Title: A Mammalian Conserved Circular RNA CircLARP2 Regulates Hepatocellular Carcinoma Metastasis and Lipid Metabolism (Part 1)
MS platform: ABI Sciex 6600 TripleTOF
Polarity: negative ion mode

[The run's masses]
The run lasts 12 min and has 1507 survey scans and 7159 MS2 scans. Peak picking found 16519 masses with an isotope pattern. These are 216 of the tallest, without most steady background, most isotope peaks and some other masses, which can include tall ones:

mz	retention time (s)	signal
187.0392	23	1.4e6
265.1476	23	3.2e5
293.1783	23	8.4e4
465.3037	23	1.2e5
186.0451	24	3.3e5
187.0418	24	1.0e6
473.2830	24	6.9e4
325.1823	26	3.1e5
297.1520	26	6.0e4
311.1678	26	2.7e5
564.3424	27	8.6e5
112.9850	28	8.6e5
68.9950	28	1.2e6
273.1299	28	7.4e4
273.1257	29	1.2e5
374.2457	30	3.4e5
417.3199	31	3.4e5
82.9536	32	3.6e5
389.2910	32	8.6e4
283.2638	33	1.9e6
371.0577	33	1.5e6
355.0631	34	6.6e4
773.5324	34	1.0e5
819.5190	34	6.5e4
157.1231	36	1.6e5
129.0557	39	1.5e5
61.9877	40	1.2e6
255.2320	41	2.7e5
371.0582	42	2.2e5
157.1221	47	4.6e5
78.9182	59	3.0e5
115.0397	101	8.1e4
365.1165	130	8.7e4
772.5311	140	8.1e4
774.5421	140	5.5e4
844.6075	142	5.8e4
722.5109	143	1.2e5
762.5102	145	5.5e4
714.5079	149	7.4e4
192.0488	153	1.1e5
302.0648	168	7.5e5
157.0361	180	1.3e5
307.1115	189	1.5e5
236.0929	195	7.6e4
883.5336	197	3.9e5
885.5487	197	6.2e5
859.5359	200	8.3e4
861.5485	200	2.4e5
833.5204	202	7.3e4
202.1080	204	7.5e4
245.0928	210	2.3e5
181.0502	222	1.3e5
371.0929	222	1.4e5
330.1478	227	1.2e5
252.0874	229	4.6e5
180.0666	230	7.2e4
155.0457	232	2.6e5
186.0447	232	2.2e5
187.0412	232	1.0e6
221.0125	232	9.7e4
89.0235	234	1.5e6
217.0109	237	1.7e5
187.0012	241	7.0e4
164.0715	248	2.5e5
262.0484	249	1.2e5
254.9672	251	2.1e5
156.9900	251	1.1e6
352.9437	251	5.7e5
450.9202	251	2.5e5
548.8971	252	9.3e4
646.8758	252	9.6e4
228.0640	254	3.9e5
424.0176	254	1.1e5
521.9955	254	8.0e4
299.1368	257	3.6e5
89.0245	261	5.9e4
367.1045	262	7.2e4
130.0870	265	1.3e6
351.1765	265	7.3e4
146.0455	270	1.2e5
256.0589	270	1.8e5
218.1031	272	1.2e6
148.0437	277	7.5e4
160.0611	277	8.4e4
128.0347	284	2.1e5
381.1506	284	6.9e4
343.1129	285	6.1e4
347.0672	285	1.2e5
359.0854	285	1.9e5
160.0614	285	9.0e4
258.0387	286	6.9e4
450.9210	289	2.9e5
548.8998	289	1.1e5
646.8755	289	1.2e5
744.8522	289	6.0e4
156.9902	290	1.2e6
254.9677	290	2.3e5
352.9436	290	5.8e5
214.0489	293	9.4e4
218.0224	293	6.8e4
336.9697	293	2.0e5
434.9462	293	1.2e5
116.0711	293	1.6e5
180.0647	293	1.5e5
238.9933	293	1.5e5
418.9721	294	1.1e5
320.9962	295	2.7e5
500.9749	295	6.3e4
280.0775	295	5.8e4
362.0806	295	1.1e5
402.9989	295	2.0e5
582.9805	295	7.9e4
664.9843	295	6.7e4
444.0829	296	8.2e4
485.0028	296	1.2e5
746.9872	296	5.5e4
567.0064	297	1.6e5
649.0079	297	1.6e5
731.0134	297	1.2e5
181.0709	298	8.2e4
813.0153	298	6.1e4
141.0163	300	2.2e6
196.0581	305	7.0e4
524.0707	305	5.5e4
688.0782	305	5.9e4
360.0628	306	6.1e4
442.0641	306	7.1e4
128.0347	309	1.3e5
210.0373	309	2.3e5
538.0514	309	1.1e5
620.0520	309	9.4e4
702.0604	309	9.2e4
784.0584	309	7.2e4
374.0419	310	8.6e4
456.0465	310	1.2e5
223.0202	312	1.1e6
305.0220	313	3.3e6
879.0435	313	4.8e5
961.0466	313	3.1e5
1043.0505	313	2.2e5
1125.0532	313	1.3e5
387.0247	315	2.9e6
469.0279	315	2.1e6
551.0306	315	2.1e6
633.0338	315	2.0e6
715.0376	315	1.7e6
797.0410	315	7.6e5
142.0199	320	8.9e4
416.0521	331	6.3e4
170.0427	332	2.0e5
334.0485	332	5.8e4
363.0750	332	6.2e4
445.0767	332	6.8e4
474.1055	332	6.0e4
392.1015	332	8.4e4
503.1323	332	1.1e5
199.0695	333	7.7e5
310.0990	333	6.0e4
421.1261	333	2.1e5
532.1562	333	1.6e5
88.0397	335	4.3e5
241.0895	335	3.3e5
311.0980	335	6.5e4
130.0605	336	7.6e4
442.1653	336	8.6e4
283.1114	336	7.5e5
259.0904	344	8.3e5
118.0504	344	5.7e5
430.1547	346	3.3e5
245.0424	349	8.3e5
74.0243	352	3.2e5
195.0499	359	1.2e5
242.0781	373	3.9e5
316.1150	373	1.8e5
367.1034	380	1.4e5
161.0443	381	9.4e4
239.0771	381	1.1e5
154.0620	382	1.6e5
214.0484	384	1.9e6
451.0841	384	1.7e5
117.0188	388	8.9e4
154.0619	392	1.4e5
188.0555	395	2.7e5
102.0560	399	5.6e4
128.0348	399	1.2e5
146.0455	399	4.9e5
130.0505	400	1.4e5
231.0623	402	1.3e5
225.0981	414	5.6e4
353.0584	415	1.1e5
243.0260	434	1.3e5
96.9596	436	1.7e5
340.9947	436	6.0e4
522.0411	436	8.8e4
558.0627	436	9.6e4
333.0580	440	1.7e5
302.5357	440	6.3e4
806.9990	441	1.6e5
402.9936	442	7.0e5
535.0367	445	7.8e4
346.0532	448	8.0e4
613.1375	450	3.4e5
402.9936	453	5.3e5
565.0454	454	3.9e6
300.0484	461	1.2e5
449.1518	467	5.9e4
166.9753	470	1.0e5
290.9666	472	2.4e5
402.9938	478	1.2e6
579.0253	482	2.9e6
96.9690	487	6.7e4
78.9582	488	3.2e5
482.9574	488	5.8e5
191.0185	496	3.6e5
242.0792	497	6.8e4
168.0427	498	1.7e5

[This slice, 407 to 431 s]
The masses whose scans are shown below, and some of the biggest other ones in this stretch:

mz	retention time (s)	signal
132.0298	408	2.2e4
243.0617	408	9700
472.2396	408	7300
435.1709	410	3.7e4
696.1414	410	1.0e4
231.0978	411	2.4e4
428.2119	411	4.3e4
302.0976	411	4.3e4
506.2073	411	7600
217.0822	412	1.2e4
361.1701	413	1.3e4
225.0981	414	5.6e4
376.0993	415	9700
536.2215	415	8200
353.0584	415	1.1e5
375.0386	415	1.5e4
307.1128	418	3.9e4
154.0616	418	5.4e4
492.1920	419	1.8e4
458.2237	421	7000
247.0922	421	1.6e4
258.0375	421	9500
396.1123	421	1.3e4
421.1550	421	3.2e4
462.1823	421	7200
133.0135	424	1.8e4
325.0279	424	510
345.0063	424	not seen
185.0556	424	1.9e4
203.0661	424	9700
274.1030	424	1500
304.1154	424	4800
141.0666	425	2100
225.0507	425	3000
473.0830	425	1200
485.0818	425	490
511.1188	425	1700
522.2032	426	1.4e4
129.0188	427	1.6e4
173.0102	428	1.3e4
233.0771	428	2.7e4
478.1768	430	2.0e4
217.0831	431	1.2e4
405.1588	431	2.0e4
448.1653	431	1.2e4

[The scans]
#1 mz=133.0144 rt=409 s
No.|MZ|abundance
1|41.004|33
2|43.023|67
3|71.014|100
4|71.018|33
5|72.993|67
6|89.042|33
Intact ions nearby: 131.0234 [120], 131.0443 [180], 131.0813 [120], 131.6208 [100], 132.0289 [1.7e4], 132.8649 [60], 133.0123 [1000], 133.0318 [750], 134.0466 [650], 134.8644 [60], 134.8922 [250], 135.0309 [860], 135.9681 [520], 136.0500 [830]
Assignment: Composition C4H5O5-; not identified further. This scan alone may not settle the call. The spectrum may be mixed.
Assigned peaks:
- 72.993 C2HO3- (C2H4O2 lost)
- 71.014 C3H3O2- (CH2O3 lost)
- 41.004 C2HO- (C2H4O4 lost)

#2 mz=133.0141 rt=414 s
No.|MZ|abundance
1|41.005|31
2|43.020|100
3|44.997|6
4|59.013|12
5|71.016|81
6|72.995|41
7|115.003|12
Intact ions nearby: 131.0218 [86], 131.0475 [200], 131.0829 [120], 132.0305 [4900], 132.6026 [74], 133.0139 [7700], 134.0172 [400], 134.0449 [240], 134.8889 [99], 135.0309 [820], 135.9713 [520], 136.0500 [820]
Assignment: [M-H]- of Malic acid (C4H6O5); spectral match. O=C(O)CC(O)C(=O)O.
Assigned peaks:
- 59.013 C2H3O2- acetate or sugar cross-ring ion
- 44.997 CHO2- (C3H4O3 lost)
- 43.020 C2H3O- (C2H2O4 lost)

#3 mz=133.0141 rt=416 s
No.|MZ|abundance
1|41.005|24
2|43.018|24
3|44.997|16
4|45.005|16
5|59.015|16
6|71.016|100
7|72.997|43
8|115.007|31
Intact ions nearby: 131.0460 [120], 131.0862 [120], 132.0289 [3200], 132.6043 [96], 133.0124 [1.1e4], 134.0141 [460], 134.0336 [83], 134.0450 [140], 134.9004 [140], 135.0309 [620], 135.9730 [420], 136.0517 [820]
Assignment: Composition C4H5O5-; not identified further. This scan alone may not settle the call. Some main peaks are unassigned, so the spectrum may be mixed.

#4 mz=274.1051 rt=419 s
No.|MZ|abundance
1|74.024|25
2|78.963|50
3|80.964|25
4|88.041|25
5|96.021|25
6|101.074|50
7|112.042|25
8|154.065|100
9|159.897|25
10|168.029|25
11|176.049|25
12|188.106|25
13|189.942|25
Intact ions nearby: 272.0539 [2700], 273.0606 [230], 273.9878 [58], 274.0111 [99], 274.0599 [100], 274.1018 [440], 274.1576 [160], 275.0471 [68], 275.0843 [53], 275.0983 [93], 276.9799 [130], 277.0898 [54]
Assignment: Ion formula probably C10H16N3O6-. This scan alone may not settle the call.

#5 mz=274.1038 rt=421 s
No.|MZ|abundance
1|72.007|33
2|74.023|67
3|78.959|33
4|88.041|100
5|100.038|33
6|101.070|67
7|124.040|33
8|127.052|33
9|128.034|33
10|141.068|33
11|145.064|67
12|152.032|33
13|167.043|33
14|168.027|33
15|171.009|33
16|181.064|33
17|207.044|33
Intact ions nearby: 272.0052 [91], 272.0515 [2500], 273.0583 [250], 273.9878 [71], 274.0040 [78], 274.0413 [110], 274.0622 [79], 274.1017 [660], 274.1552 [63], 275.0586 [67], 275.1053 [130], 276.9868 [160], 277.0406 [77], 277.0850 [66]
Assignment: Ion C10H16N3O6-, likely [M-H]- of C10H17N3O6; structure open. This scan alone may not settle the call.
Structure candidates for C10H17N3O6 [M-H]-, most likely first:
- GEQ dipeptide, NC(CCC(=O)NC(=O)CCC(N)C(=O)O)C(=O)O: 0.13
- Gln-Glu, NC(=O)CCC(N)C(=O)NC(CCC(=O)O)C(=O)O: 0.03
- other: 0.84
Assigned peaks:
- 141.068 C6H9N2O2-
- 128.034 C5H6NO3-
- 127.052 C5H7N2O2-
- 124.040 C6H6NO2-
- 88.041 C3H6NO2-
- 74.023 C2H4NO2-

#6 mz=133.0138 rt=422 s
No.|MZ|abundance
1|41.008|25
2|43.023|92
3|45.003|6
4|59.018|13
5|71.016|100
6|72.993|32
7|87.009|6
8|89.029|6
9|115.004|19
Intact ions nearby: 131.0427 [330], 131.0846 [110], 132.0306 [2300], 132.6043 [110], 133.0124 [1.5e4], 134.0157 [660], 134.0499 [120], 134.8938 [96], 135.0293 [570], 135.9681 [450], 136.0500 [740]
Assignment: Composition C4H5O5-; not identified further. Some main peaks are unassigned, so the spectrum may be mixed.

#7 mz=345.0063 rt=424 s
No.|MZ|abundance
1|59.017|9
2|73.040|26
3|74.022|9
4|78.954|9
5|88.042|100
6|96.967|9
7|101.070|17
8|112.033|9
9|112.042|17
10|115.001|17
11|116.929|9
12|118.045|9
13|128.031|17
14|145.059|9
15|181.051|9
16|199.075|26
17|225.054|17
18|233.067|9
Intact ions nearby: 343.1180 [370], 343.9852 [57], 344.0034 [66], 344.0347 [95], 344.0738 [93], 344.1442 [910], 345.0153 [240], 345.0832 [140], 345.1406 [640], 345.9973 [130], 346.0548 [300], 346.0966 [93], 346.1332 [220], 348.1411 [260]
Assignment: Likely inorganic or metal-containing ion. This scan alone may not settle the call.

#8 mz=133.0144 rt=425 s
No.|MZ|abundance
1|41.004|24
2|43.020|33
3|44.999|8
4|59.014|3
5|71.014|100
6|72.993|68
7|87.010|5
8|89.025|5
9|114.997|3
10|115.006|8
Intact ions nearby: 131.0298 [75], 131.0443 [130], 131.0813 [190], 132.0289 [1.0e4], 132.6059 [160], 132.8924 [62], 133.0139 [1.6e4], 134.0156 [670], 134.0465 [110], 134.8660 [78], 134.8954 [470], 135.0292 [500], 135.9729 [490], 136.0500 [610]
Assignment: Level 2: Malic acid | C4H6O5 | [M-H]- | O=C(O)CC(O)C(=O)O Isomers are not excluded.
Assigned peaks:
- 89.025 C3H5O3- (CO2 lost)
- 72.993 C2HO3- (C2H4O2 lost)
- 71.014 C3H3O2- (CH2O3 lost)
- 59.014 C2H3O2- acetate or sugar cross-ring ion
- 44.999 CHO2- (C3H4O3 lost)
- 43.020 C2H3O- (C2H2O4 lost)
- 41.004 C2HO- (C2H4O4 lost)

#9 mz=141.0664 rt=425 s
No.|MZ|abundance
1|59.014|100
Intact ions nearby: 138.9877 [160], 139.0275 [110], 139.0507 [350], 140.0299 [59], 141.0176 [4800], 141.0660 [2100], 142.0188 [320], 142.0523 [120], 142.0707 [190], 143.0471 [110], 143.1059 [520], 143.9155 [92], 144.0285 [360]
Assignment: Ion formula probably C6H9N2O2-. May be an in-source fragment. The spectrum may be mixed.
Assigned peaks:
- 59.014 C2H3O2- (C4H6N2 lost)

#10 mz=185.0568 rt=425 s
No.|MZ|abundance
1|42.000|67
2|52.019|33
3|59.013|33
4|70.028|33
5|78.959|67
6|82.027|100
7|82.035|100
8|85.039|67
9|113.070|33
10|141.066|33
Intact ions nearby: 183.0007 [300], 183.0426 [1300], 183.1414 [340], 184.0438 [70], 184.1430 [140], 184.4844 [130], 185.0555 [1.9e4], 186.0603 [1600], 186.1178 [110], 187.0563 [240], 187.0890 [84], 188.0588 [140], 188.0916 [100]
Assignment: Composition C7H9N2O4-; not identified further. This scan alone may not settle the call.

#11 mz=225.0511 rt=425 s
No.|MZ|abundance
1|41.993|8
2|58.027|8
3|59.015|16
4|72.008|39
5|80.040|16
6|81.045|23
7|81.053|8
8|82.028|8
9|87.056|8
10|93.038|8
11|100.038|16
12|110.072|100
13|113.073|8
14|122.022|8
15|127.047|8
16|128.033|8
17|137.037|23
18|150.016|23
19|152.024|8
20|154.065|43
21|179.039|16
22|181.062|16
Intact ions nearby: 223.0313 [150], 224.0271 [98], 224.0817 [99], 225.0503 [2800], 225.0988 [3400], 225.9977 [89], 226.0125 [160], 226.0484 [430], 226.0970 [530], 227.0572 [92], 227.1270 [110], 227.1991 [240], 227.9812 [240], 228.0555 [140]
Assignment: Ion formula probably C7H10N2NaO5-. This ion alone may not settle the call. The spectrum may be mixed.
Assigned peaks:
- 150.016 C5H5NNaO3- (C2H5NO2 lost)
- 137.037 C6H5N2O2-
- 128.033 C3H7NNaO3- (C4H3NO2 lost)
- 127.047 C3H8N2NaO2- (C4H2O3 lost)
- 122.022 C4H5NNaO2-
- 100.038 C2H7NNaO2-
- 87.056 C3H7N2O-
- 81.045 C4H5N2-
- 72.008 C2H2NO2-
- 59.015 C2H3O2-

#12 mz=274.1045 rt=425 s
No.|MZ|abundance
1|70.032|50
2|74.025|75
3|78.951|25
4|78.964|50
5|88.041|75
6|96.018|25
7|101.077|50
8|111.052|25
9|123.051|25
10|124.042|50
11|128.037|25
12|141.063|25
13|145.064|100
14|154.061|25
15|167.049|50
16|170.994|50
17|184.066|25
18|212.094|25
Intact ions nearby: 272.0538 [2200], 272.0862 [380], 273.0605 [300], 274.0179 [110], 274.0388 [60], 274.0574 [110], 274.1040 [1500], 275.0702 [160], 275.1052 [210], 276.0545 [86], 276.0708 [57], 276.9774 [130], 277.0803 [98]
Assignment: Ion formula probably C10H16N3O6-. This scan alone may not settle the call.

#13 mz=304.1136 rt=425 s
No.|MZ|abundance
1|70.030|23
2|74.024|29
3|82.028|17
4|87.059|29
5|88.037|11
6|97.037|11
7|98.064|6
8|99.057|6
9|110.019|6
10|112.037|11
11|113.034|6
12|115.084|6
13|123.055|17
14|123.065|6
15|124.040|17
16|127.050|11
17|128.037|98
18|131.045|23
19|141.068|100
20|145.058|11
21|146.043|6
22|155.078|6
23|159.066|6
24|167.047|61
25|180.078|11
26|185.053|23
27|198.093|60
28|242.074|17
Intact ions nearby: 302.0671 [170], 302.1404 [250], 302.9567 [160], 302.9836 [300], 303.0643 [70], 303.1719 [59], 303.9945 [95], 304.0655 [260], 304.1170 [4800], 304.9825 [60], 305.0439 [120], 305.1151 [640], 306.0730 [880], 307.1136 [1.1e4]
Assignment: Ion C11H18N3O7-, likely [M-H]- of C11H19N3O7; structure open. This scan alone may not settle the call.
Assigned peaks:
- 167.047 C7H7N2O3-
- 159.066 C7H11O4-
- 141.068 C6H9N2O2-
- 131.045 C4H7N2O3-
- 127.050 C5H7N2O2-
- 124.040 C6H6NO2-
- 123.065 C4H11O4-
- 123.055 C6H7N2O-
- 113.034 C4H5N2O2-
- 99.057 C4H7N2O-
- 82.028 C4H4NO-
- 74.024 C2H4NO2-
- 70.030 C3H4NO-

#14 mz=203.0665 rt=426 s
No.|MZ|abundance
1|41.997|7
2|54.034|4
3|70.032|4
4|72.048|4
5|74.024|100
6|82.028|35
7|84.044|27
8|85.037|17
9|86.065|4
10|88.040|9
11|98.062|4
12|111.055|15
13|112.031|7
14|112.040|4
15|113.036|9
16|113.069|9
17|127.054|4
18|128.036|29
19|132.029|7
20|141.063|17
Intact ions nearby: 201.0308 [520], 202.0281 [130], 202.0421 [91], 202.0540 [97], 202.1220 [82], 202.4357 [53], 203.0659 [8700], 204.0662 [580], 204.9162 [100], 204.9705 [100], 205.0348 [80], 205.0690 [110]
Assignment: Composition C7H11N2O5-; not identified further.
Assigned peaks:
- 132.029 C4H6NO4- (C3H5NO lost)
- 128.036 C5H6NO3- (C2H5NO2 lost)
- 113.036 C4H5N2O2- (C3H6O3 lost)
- 111.055 C5H7N2O- (C2H4O4 lost)
- 88.040 C3H6NO2-
- 84.044 C4H6NO-
- 82.028 C4H4NO-
- 74.024 C2H4NO2-
- 41.997 CNO-

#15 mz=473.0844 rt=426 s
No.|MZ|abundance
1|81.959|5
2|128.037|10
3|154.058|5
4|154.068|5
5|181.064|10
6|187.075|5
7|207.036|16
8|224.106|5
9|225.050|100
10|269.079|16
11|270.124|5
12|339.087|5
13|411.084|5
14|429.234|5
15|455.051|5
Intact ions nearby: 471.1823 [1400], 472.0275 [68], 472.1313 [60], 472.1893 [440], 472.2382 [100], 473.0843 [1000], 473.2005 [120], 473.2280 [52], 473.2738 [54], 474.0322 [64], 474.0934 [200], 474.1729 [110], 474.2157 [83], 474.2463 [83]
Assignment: Formula candidates: C18H21N2O11S- 0.20; C22H21N2O6S2- 0.09.

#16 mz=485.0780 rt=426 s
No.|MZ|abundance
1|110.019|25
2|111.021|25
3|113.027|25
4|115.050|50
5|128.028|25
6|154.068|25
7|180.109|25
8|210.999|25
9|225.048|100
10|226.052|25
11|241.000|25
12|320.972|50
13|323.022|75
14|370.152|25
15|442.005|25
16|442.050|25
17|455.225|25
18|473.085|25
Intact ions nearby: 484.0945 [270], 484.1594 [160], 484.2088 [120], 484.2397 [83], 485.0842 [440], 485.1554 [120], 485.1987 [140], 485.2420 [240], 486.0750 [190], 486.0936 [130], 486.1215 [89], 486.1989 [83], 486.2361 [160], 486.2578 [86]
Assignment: Precursor loses C6H10O5 to 323.022. Fragments with one fitting formula: 115.050 C4H7N2O2-.

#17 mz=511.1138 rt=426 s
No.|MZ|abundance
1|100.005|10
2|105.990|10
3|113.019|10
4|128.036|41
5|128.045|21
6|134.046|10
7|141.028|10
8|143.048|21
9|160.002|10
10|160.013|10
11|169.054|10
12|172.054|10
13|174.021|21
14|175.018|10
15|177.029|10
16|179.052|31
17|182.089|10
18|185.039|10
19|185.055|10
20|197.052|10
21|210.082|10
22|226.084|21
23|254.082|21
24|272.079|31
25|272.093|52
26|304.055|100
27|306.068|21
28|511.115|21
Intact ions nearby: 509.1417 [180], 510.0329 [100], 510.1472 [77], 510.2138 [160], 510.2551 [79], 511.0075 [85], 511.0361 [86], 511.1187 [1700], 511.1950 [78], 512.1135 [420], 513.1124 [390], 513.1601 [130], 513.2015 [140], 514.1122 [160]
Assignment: Fragments with one fitting formula: 100.005 C3H2NO3-. Formula candidates: C20H23N4O10S- 0.14.

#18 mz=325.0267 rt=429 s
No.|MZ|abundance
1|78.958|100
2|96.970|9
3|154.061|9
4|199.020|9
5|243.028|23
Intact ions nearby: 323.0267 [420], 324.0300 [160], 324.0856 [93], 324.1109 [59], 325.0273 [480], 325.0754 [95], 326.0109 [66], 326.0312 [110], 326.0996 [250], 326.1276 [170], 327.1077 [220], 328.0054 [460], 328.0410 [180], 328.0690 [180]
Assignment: Likely inorganic or metal-containing ion.

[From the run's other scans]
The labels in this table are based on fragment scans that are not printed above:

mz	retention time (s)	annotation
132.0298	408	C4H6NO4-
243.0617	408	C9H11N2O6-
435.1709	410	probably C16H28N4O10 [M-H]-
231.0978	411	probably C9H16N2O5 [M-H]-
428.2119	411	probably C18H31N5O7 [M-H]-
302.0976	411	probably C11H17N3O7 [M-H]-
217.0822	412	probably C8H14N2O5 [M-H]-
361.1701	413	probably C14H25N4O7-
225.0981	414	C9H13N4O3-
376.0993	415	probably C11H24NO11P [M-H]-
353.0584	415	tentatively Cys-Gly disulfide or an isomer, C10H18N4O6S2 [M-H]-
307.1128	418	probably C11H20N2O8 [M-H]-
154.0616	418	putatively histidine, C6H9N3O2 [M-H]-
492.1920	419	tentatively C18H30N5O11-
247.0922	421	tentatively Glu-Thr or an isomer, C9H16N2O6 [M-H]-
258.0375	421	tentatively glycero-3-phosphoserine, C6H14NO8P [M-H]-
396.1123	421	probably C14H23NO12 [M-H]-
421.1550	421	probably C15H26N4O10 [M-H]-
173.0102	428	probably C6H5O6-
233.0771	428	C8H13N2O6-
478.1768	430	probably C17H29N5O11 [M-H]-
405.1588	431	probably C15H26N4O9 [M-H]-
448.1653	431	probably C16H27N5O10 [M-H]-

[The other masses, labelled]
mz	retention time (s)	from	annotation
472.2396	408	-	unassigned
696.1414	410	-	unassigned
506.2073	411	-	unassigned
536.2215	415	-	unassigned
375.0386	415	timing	probably [M+Na-2H]- of the molecule that gives 353.0584 (tentatively Cys-Gly disulfide or an isomer)
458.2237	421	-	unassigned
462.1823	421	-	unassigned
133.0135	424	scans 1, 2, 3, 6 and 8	putatively Malic acid, C4H6O5 [M-H]-
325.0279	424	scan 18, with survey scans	probably an isotope peak of 324.5272
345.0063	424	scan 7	probably an inorganic or metal-containing ion (not in the survey scan, so doubtful)
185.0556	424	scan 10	probably C7H9N2O4-
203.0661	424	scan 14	C7H11N2O5-
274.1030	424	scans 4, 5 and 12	probably C10H17N3O6 [M-H]-
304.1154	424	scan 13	probably C11H19N3O7 [M-H]-
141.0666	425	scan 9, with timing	C6H9N2O2-, probably an in-source fragment of the molecule that gives 304.1154 (C11H19N3O7)
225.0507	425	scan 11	tentatively C7H10N2NaO5- (the spectrum may be mixed)
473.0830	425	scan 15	unassigned
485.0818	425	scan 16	unassigned
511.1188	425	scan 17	unassigned
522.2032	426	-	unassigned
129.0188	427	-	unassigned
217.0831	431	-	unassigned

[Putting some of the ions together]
- At 415 s, 2 masses probably come from one molecule, tentatively Cys-Gly disulfide or an isomer (C10H18N4O6S2): 353.0584 [M-H]- and 375.0386 [M+Na-2H]-.
- At 424 s, 2 masses probably come from one molecule, C11H19N3O7: 304.1154 [M-H]- and 141.0666 fragment.